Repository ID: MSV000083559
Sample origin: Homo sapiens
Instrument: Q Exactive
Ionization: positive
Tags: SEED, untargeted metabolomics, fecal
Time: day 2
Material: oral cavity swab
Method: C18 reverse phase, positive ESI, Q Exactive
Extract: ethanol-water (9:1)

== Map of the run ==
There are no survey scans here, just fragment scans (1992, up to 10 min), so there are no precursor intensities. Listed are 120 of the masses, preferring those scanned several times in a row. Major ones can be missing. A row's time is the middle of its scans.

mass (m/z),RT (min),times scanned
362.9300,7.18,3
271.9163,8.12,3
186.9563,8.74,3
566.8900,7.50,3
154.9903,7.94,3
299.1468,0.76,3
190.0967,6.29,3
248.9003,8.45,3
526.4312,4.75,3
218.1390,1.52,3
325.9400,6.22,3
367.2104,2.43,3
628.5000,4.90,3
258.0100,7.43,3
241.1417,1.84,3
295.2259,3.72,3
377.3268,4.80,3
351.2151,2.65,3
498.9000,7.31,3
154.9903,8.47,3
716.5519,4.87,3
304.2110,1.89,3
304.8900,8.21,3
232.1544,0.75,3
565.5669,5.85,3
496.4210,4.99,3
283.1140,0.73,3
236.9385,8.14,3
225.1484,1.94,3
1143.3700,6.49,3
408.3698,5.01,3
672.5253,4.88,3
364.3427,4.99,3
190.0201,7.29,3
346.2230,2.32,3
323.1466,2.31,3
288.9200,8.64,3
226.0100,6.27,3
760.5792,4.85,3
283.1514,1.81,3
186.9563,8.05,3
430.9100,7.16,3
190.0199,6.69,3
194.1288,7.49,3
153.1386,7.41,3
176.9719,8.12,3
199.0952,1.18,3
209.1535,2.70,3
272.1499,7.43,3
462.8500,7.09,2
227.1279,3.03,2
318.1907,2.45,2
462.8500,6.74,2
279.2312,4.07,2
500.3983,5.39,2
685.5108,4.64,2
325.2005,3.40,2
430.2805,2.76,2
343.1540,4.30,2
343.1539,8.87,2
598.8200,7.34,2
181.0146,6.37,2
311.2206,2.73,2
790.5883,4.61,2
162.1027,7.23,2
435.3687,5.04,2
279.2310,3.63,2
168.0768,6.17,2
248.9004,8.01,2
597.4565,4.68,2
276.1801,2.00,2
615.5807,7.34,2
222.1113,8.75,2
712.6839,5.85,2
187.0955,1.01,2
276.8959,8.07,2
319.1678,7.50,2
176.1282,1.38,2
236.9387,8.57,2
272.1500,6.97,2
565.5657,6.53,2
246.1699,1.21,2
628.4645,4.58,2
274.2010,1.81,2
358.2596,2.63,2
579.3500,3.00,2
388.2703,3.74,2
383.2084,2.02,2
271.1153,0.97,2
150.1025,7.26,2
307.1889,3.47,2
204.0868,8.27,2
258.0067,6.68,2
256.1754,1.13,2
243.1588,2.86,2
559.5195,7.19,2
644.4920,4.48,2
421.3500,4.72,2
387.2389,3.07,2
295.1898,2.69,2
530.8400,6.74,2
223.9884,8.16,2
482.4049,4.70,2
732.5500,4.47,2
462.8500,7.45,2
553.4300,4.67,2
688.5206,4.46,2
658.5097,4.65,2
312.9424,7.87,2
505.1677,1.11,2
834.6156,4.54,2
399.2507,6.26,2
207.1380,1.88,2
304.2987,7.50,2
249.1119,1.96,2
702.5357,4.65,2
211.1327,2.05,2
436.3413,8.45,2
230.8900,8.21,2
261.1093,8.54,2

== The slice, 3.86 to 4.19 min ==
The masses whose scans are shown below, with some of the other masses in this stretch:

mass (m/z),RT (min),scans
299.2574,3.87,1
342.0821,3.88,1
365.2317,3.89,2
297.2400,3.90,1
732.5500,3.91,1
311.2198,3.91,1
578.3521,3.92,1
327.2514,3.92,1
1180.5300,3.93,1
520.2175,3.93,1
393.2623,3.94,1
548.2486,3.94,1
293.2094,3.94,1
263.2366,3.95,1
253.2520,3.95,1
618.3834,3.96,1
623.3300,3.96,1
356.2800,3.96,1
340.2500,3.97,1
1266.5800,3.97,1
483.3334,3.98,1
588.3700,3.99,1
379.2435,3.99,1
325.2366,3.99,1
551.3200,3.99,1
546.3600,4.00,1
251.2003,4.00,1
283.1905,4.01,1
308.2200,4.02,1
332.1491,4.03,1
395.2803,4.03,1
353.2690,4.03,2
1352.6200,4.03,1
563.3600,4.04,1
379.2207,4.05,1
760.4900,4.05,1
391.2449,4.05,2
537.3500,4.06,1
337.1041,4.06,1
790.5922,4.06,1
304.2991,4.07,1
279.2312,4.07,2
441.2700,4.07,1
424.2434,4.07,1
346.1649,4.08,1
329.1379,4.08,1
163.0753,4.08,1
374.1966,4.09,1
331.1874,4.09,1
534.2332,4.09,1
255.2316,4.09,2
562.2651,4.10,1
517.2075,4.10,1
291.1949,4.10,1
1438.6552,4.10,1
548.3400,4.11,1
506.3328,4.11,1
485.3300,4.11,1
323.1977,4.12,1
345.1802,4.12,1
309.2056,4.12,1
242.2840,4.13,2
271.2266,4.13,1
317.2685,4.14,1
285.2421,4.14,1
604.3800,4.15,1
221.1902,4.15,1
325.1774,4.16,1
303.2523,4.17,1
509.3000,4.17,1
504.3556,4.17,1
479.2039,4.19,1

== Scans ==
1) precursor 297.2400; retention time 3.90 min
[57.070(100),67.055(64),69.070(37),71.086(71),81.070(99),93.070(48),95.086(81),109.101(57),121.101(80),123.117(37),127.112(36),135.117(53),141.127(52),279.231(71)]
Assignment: Composition C18H33O3+; not identified further.
Peak formulas, by exact mass:
57.070 C4H9+
67.055 C5H7+
69.070 C5H9+
71.086 C5H11+
81.070 C6H9+
93.070 C7H9+
95.086 C7H11+
109.101 C8H13+
121.101 C9H13+
123.117 C9H15+
127.112 C8H15O+
135.117 C10H15+
141.127 C9H17O+
279.231 C18H31O2+ loss of H2O

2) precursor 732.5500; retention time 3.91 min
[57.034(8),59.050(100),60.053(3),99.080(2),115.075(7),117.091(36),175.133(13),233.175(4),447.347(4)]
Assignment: Best structure, with high confidence: PPG (12), CC(O)COC(C)COC(C)COC(C)COC(C)COC(C)COC(C)COC(C)COC(C)COC(C)COC(C)COC(C)CO (C36H74O13, [M+NH4]+).
Peak formulas, by exact mass:
57.034 C3H5O+
59.050 C3H7O+
115.075 C6H11O2+
117.091 C6H13O2+
175.133 C9H19O3+
233.175 C12H25O4+
Structure candidates for C36H74O13 [M+NH4]+, most likely first:
PPG (12), CC(O)COC(C)COC(C)COC(C)COC(C)COC(C)COC(C)COC(C)COC(C)COC(C)COC(C)COC(C)CO, p=0.95
not listed, p=0.05

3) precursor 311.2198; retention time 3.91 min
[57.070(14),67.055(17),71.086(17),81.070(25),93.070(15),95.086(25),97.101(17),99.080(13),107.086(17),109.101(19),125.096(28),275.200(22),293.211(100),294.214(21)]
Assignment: Composition C18H31O4+; not identified further.
Peak formulas, by exact mass:
57.070 C4H9+
67.055 C5H7+
71.086 C5H11+
81.070 C6H9+
93.070 C7H9+
95.086 C7H11+
97.101 C7H13+
99.080 C6H11O+
107.086 C8H11+
109.101 C8H13+
125.096 C8H13O+
275.200 C18H27O2+ loss of 2 H2O
293.211 C18H29O3+ loss of H2O

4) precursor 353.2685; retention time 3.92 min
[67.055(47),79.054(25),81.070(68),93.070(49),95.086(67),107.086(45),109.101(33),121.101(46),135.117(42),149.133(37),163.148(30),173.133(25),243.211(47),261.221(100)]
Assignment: A weak lead: MG 18:3, C21H36O4, [M+H]+.
Peak formulas, by exact mass:
67.055 C5H7+
79.054 C6H7+
81.070 C6H9+
93.070 C7H9+
95.086 C7H11+
107.086 C8H11+
109.101 C8H13+
121.101 C9H13+
135.117 C10H15+
149.133 C11H17+
163.148 C12H19+
173.133 C13H17+
243.211 C18H27+
261.221 C18H29O+ loss of C3H8O3

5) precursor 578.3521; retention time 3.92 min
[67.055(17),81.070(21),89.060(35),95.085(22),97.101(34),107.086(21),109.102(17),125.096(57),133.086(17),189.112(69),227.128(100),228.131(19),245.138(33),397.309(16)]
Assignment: Ion formula probably C28H52NO11+.
Peak formulas, by exact mass:
67.055 C5H7+
81.070 C6H9+
89.060 C4H9O2+
95.085 C7H11+
97.101 C7H13+
107.086 C8H11+
109.102 C8H13+
125.096 C8H13O+
133.086 C6H13O3+
189.112 C9H17O4+
227.128 C12H19O4+
245.138 C12H21O5+
397.309 C27H41O2+

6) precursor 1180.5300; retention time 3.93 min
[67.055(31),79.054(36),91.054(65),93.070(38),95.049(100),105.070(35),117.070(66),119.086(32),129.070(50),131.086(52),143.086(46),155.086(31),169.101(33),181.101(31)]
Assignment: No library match. No confident formula. Low-mass fragments fit 169.101 C13H13+, 155.086 C12H11+, 143.086 C11H11+, 131.086 C10H11+, 129.070 C10H9+, 119.086 C9H11+, 117.070 C9H9+, 105.070 C8H9+, 93.070 C7H9+, 91.054 C7H7+, 79.054 C6H7+, 67.055 C5H7+. Possible markers: 91.054 (benzyl or tropylium).

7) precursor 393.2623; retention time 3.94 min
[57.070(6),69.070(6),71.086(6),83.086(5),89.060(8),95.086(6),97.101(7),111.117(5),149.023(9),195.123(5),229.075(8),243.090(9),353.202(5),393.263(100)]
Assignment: Ion formula probably C23H37O5+. A better scan would help confirm this.
Peak formulas, by exact mass:
57.070 C4H9+
69.070 C5H9+
71.086 C5H11+
83.086 C6H11+
95.086 C7H11+
97.101 C7H13+
111.117 C8H15+
149.023 C8H5O3+
195.123 C8H19O5+
393.263 C23H37O5+ precursor

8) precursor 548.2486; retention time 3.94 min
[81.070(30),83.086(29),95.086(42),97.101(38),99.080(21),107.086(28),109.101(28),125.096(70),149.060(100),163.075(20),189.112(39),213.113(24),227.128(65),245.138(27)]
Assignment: Ion formula probably C28H38NO10+.
Peak formulas, by exact mass:
81.070 C6H9+
83.086 C6H11+
95.086 C7H11+
97.101 C7H13+
99.080 C6H11O+
107.086 C8H11+
109.101 C8H13+
125.096 C8H13O+
149.060 C9H9O2+
163.075 C10H11O2+
189.112 C9H17O4+
213.113 C11H17O4+
227.128 C12H19O4+
245.138 C12H21O5+

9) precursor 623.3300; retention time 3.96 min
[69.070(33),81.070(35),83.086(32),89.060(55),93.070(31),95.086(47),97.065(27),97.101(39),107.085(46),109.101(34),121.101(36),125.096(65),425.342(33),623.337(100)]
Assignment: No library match. Ranked ion formulas (unconfirmed): C29H51O14+, score 0.10. Low-mass fragments fit 121.101 C9H13+, 109.101 C8H13+, 107.085 C8H11+, 97.101 C7H13+, 95.086 C7H11+, 93.070 C7H9+, 89.060 C4H9O2+, 83.086 C6H11+, 81.070 C6H9+, 69.070 C5H9+. Possible markers: 89.060 (polyethylene glycol unit).

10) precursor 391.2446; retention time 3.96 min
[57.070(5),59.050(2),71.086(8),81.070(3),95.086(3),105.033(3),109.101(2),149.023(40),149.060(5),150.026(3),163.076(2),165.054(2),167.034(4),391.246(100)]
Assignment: Likely formula C21H36O5 ([M+Na]+, ion C21H36NaO5+). A better scan would help confirm this.
Peak formulas, by exact mass:
57.070 C4H9+
59.050 C3H7O+
71.086 C5H11+
81.070 C6H9+
95.086 C7H11+
105.033 C7H5O+
109.101 C8H13+
149.023 C8H5O3+
149.060 C9H9O2+
163.076 C10H11O2+
165.054 C9H9O3+
167.034 C8H7O4+
391.246 C21H36NaO5+ precursor

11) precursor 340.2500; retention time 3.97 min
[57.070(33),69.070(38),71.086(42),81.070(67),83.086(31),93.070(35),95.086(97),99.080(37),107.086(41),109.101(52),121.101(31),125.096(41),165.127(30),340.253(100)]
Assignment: Ion formula probably C19H34NO4+. Another ion of the same compound would help confirm this.
Peak formulas, by exact mass:
57.070 C4H9+
69.070 C5H9+
71.086 C5H11+
81.070 C6H9+
83.086 C6H11+
93.070 C7H9+
95.086 C7H11+
99.080 C6H11O+
107.086 C8H11+
109.101 C8H13+
121.101 C9H13+
125.096 C8H13O+
165.127 C11H17O+

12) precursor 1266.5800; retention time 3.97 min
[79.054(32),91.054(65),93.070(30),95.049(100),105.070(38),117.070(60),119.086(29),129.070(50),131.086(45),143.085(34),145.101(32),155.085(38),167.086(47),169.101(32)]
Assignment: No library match. No confident formula. Low-mass fragments fit 169.101 C13H13+, 155.085 C12H11+, 145.101 C11H13+, 143.085 C11H11+, 131.086 C10H11+, 129.070 C10H9+, 119.086 C9H11+, 117.070 C9H9+, 105.070 C8H9+, 93.070 C7H9+, 91.054 C7H7+, 79.054 C6H7+. Possible markers: 91.054 (benzyl or tropylium).

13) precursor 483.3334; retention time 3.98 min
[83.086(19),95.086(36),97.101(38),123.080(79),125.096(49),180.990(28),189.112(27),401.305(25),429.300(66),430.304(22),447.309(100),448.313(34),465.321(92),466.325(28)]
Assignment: Ion formula probably C27H47O7+. A better scan would help confirm this.
Peak formulas, by exact mass:
83.086 C6H11+
95.086 C7H11+
97.101 C7H13+
123.080 C8H11O+
125.096 C8H13O+
189.112 C9H17O4+
401.305 C26H41O3+
429.300 C27H41O4+ loss of 3 H2O
447.309 C27H43O5+ loss of 2 H2O
465.321 C27H45O6+ loss of H2O

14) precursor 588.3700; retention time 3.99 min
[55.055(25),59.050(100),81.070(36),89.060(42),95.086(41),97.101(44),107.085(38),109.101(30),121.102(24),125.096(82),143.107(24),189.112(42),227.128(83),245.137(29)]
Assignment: Likely formula C30H50O10 ([M+NH4]+, ion C30H54NO10+).
Peak formulas, by exact mass:
55.055 C4H7+
59.050 C3H7O+
81.070 C6H9+
89.060 C4H9O2+
95.086 C7H11+
97.101 C7H13+
107.085 C8H11+
109.101 C8H13+
121.102 C9H13+
125.096 C8H13O+
143.107 C8H15O2+
189.112 C9H17O4+
227.128 C12H19O4+
245.137 C12H21O5+

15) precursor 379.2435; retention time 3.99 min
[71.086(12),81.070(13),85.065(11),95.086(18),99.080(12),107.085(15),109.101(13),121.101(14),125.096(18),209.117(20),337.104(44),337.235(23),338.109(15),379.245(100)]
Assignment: Ion formula probably C20H36NaO5+. A better scan would help confirm this.
Peak formulas, by exact mass:
71.086 C5H11+
81.070 C6H9+
85.065 C5H9O+
95.086 C7H11+
99.080 C6H11O+
107.085 C8H11+
109.101 C8H13+
121.101 C9H13+
125.096 C8H13O+
209.117 C12H17O3+
337.235 C18H34NaO4+ loss of C2H2O
379.245 C20H36NaO5+ precursor

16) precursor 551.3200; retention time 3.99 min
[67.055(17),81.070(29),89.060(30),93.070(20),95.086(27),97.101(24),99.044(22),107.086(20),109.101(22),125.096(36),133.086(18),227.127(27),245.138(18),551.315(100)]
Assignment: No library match. Ranked ion formulas (unconfirmed): C30H47O9+, score 0.28. Low-mass fragments fit 109.101 C8H13+, 107.086 C8H11+, 97.101 C7H13+, 95.086 C7H11+, 93.070 C7H9+, 89.060 C4H9O2+, 81.070 C6H9+, 67.055 C5H7+. Possible markers: 89.060 (polyethylene glycol unit).

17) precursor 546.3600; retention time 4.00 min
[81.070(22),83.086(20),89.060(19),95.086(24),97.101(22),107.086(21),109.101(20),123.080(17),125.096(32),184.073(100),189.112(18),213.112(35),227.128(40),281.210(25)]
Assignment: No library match. No confident formula. Low-mass fragments fit 109.101 C8H13+, 107.086 C8H11+, 97.101 C7H13+, 95.086 C7H11+, 89.060 C4H9O2+, 83.086 C6H11+, 81.070 C6H9+. Possible markers: 89.060 (polyethylene glycol unit).

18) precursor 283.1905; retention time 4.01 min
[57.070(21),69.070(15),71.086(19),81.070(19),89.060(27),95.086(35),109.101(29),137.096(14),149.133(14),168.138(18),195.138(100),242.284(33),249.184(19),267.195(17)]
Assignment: Likely formula C16H26O4 ([M+H]+, ion C16H27O4+).
Peak formulas, by exact mass:
57.070 C4H9+
69.070 C5H9+
71.086 C5H11+
81.070 C6H9+
95.086 C7H11+
109.101 C8H13+
137.096 C9H13O+
149.133 C11H17+
195.138 C12H19O2+ loss of C4H8O2

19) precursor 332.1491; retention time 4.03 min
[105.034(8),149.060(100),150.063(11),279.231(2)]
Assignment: Tentatively Diethylene glycol dibenzoate, O=C(OCCOCCOC(=O)c1ccccc1)c1ccccc1 (C18H18O5, [M+NH4]+). Likely class: Benzene and substituted derivatives.
Peak formulas, by exact mass:
105.034 C7H5O+
149.060 C9H9O2+
Structure candidates for C18H18O5 [M+NH4]+, most likely first:
Diethylene glycol dibenzoate, O=C(OCCOCCOC(=O)c1ccccc1)c1ccccc1, p=0.70
not listed, p=0.30

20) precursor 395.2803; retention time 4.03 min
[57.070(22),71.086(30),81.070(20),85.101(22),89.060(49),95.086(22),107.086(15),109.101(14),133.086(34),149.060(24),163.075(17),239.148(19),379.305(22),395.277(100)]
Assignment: Composition C23H39O5+; not identified further. A better scan would help confirm this.
Peak formulas, by exact mass:
57.070 C4H9+
71.086 C5H11+
81.070 C6H9+
85.101 C6H13+
95.086 C7H11+
107.086 C8H11+
109.101 C8H13+
149.060 C9H9O2+
163.075 C10H11O2+
395.277 C23H39O5+ precursor

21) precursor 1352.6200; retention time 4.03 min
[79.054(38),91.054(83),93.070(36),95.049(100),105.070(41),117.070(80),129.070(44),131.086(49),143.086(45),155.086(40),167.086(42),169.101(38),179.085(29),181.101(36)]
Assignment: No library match. No confident formula. Low-mass fragments fit 169.101 C13H13+, 155.086 C12H11+, 143.086 C11H11+, 131.086 C10H11+, 129.070 C10H9+, 117.070 C9H9+, 105.070 C8H9+, 93.070 C7H9+, 91.054 C7H7+, 79.054 C6H7+. Possible markers: 91.054 (benzyl or tropylium).

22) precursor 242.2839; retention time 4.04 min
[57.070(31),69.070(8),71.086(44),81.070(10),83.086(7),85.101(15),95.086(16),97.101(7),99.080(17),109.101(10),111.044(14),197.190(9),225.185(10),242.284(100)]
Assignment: Composition C16H36N+; not identified further.

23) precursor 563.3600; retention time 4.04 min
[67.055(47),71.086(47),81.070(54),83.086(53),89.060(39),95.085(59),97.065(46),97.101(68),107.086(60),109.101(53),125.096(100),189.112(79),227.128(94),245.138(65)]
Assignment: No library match. Ranked ion formulas (unconfirmed): C32H51O8+, score 0.23. Low-mass fragments fit 109.101 C8H13+, 107.086 C8H11+, 97.101 C7H13+, 95.085 C7H11+, 89.060 C4H9O2+, 83.086 C6H11+, 81.070 C6H9+, 71.086 C5H11+, 67.055 C5H7+. Possible markers: 89.060 (polyethylene glycol unit).

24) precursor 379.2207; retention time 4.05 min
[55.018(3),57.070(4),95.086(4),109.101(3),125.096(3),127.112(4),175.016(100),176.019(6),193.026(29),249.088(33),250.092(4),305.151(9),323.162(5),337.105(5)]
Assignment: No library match. No confident formula.

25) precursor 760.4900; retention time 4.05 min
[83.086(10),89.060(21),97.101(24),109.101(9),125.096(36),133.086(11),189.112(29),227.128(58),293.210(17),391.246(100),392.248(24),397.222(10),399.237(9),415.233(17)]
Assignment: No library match. No confident formula. Low-mass fragments fit 109.101 C8H13+, 97.101 C7H13+, 89.060 C4H9O2+, 83.086 C6H11+. Possible markers: 89.060 (polyethylene glycol unit).

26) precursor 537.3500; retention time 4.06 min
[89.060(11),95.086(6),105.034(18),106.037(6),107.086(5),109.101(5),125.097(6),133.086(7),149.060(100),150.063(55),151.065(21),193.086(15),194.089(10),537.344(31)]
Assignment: Ion formula probably C29H49N2O7+. The call may need more than this one scan.
Peak formulas, by exact mass:
95.086 C7H11+
105.034 C7H5O+
107.086 C8H11+
109.101 C8H13+
125.097 C8H13O+
149.060 C9H9O2+
193.086 C11H13O3+

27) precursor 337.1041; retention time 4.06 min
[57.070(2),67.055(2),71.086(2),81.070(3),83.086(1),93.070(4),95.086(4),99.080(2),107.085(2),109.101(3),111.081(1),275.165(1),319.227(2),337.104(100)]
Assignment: Likely formula C18H18O5 ([M+Na]+, ion C18H18NaO5+).
Peak formulas, by exact mass:
57.070 C4H9+
67.055 C5H7+
71.086 C5H11+
81.070 C6H9+
83.086 C6H11+
93.070 C7H9+
95.086 C7H11+
99.080 C6H11O+
107.085 C8H11+
109.101 C8H13+
111.081 C7H11O+
337.104 C18H18NaO5+ precursor

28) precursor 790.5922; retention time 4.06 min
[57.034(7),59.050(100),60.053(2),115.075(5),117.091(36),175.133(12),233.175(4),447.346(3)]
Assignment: [M+NH4]+ of C39H80O14, probably CC(O)COC(C)COC(C)COC(C)COC(C)COC(C)COC(C)COC(C)COC(C)COC(C)COC(C)COC(C)COC(C)CO.
Peak formulas, by exact mass:
57.034 C3H5O+
59.050 C3H7O+
115.075 C6H11O2+
117.091 C6H13O2+
175.133 C9H19O3+
Structure candidates for C39H80O14 [M+NH4]+, most likely first:
CC(O)COC(C)COC(C)COC(C)COC(C)COC(C)COC(C)COC(C)COC(C)COC(C)COC(C)COC(C)COC(C)CO, p=0.77
not listed, p=0.23

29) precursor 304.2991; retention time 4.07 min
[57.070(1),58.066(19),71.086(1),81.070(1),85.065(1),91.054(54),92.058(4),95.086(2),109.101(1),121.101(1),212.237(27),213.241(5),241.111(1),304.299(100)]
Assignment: Tentatively Benzododecinium, CCCCCCCCCCCC[N+](C)(C)Cc1ccccc1 or a related isomer (C21H38N, [M]+).
Peak formulas, by exact mass:
58.066 C3H8N+
91.054 C7H7+
212.237 C14H30N+ loss of C7H8
304.299 C21H38N+ precursor

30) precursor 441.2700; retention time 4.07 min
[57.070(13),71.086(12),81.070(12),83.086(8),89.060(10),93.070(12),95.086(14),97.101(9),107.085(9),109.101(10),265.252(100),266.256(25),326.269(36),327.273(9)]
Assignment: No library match. Ranked ion formulas (unconfirmed): C21H37N4O6+, score 0.57. Top candidate: [M+H]+ of C21H36N4O6. If C21H37N4O6+: assigned product ions: 326.269 C19H36NO3+, 265.252 C18H33O+, 109.101 C8H13+, 107.085 C8H11+, 97.101 C7H13+, 95.086 C7H11+, 93.070 C7H9+, 83.086 C6H11+, 81.070 C6H9+, 71.086 C5H11+, 57.070 C4H9+.

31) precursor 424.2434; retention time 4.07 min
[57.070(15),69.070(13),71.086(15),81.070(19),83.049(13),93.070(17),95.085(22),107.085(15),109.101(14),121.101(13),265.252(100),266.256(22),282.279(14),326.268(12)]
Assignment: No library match. Ranked ion formulas (unconfirmed): C19H39NO7P+, score 0.19. Mass differences fit H3PO4 to 326.268. Low-mass fragments fit 121.101 C9H13+, 109.101 C8H13+, 107.085 C8H11+, 95.085 C7H11+, 93.070 C7H9+, 81.070 C6H9+, 71.086 C5H11+, 69.070 C5H9+, 57.070 C4H9+.

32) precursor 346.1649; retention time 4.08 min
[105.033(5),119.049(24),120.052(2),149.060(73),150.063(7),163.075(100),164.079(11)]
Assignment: Tentatively 2-(2-benzoyloxyethoxy)ethyl 4-methylbenzoate, Cc1ccc(C(=O)OCCOCCOC(=O)c2ccccc2)cc1 or a related isomer (C19H20O5, [M+NH4]+). Likely class: Benzene and substituted derivatives.
Peak formulas, by exact mass:
105.033 C7H5O+
119.049 C8H7O+
149.060 C9H9O2+
163.075 C10H11O2+
Structure candidates for C19H20O5 [M+NH4]+, most likely first:
2-(2-benzoyloxyethoxy)ethyl 4-methylbenzoate, Cc1ccc(C(=O)OCCOCCOC(=O)c2ccccc2)cc1, p=0.39
Cc1cccc(C(=O)OCCOCCOC(=O)c2ccccc2)c1 (in silico), p=0.04
not listed, p=0.57

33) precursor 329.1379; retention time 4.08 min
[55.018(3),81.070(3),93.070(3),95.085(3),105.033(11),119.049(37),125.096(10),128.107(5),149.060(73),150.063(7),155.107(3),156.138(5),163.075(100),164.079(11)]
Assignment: Appears at about the same time as scan 32, and the two masses fit one molecule, C19H20O5, as [M+NH4]+ there and [M+H]+ here. Tentatively 2-(2-benzoyloxyethoxy)ethyl 4-methylbenzoate, Cc1ccc(C(=O)OCCOCCOC(=O)c2ccccc2)cc1 (C19H20O5, [M+H]+).
Peak formulas, by exact mass:
105.033 C7H5O+
119.049 C8H7O+
125.096 C8H13O+
149.060 C9H9O2+
163.075 C10H11O2+
Structure candidates for C19H20O5 [M+H]+, most likely first:
2-(2-benzoyloxyethoxy)ethyl 4-methylbenzoate, Cc1ccc(C(=O)OCCOCCOC(=O)c2ccccc2)cc1, p=0.60
not listed, p=0.40

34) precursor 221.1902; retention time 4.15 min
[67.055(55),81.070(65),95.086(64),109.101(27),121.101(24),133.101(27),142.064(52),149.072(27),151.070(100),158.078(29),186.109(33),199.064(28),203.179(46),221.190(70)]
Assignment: Composition C15H25O+; not identified further.
Peak formulas, by exact mass:
67.055 C5H7+
81.070 C6H9+
95.086 C7H11+
109.101 C8H13+
121.101 C9H13+
133.101 C10H13+ loss of C5H12O
203.179 C15H23+ loss of H2O
221.190 C15H25O+ precursor

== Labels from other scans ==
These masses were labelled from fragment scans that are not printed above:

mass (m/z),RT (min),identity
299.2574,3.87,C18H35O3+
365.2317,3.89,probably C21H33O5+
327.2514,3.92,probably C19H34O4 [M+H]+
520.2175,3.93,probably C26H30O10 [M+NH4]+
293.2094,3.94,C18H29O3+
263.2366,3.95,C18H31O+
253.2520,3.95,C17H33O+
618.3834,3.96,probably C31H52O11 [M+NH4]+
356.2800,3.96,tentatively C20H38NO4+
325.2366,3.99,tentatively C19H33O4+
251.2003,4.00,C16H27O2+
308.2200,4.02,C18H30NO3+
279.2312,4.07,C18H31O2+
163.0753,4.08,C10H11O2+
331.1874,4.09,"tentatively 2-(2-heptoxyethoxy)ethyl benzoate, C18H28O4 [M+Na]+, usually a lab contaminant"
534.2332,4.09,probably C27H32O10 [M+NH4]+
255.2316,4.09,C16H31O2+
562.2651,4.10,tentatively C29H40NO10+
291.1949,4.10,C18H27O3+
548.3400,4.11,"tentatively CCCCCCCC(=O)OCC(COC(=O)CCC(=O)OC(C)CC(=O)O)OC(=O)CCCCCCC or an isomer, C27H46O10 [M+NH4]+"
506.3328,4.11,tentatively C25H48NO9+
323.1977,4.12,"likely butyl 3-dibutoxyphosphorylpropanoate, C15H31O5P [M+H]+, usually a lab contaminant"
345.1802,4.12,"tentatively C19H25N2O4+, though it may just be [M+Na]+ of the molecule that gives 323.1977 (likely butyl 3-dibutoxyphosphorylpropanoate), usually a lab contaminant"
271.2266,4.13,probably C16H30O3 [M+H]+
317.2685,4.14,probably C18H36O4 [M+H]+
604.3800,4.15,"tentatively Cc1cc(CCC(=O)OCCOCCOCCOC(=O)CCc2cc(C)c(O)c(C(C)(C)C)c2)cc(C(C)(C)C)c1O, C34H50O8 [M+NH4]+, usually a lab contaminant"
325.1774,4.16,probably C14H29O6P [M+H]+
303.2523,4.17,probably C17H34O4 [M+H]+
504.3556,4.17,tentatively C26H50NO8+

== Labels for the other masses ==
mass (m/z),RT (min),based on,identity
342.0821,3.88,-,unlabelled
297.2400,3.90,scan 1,C18H33O3+
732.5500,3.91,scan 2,"PPG (12), C36H74O13 [M+NH4]+, usually a lab contaminant"
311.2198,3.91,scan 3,C18H31O4+
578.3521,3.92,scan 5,tentatively C28H52NO11+
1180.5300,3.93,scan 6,unlabelled
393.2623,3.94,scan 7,tentatively C23H37O5+
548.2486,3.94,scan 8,tentatively C28H38NO10+
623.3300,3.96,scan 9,unlabelled
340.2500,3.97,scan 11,tentatively C19H34NO4+
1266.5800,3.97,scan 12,unlabelled
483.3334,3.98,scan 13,tentatively C27H47O7+
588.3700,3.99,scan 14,probably C30H50O10 [M+NH4]+
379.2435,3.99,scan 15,tentatively C20H36NaO5+
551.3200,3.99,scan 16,unlabelled
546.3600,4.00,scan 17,unlabelled
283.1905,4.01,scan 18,probably C16H26O4 [M+H]+
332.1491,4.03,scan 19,"tentatively Diethylene glycol dibenzoate, C18H18O5 [M+NH4]+, usually a lab contaminant"
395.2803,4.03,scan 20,probably C23H39O5+
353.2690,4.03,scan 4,"tentatively MG 18:3, C21H36O4 [M+H]+"
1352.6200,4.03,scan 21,unlabelled
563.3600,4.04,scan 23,unlabelled
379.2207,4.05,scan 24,unlabelled
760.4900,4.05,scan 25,unlabelled
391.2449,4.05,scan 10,probably C21H36O5 [M+Na]+
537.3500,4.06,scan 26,tentatively C29H49N2O7+
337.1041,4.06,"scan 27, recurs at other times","probably C18H18O5 [M+Na]+ (perhaps background, or a peak's tail)"
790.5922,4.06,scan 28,"likely CC(O)COC(C)COC(C)COC(C)COC(C)COC(C)COC(C)COC(C)COC(C)COC(C)COC(C)COC(C)COC(C)CO, C39H80O14 [M+NH4]+, usually a lab contaminant"
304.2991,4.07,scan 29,"tentatively Benzododecinium or an isomer, C21H38N [M]+, usually a lab contaminant"
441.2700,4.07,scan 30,unlabelled
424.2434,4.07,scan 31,unlabelled
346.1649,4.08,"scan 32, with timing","probably [M+NH4]+ of the molecule that gives 329.1379 (tentatively 2-(2-benzoyloxyethoxy)ethyl 4-methylbenzoate), usually a lab contaminant"
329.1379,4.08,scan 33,"tentatively 2-(2-benzoyloxyethoxy)ethyl 4-methylbenzoate, C19H20O5 [M+H]+, usually a lab contaminant"
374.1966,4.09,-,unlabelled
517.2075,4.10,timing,probably [M+H]+ of the molecule that gives 534.2332 (C27H32O10)
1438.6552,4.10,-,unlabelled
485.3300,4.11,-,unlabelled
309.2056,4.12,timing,"probably [M+H]+ of the molecule that gives 331.1874 (tentatively 2-(2-heptoxyethoxy)ethyl benzoate), usually a lab contaminant"
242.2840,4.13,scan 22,probably C16H36N+
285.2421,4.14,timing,probably [M+H-H2O]+ of the molecule that gives 303.2523 (C17H34O4)
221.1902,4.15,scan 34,C15H25O+
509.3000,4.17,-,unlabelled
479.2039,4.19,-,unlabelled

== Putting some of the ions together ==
- At 4.08 min, 2 masses probably come from one molecule, tentatively 2-(2-benzoyloxyethoxy)ethyl 4-methylbenzoate (C19H20O5), usually a lab contaminant: 329.1379 [M+H]+ and 346.1649 [M+NH4]+.
- At 4.09 min, 2 masses probably come from one molecule, tentatively 2-(2-heptoxyethoxy)ethyl benzoate (C18H28O4), usually a lab contaminant: 331.1874 [M+Na]+ and 309.2056 [M+H]+.
- At 4.09 min, 2 masses probably come from one molecule, C27H32O10: 534.2332 [M+NH4]+ and 517.2075 [M+H]+.
- At 4.17 min, 2 masses probably come from one molecule, C17H34O4: 303.2523 [M+H]+ and 285.2421 [M+H-H2O]+.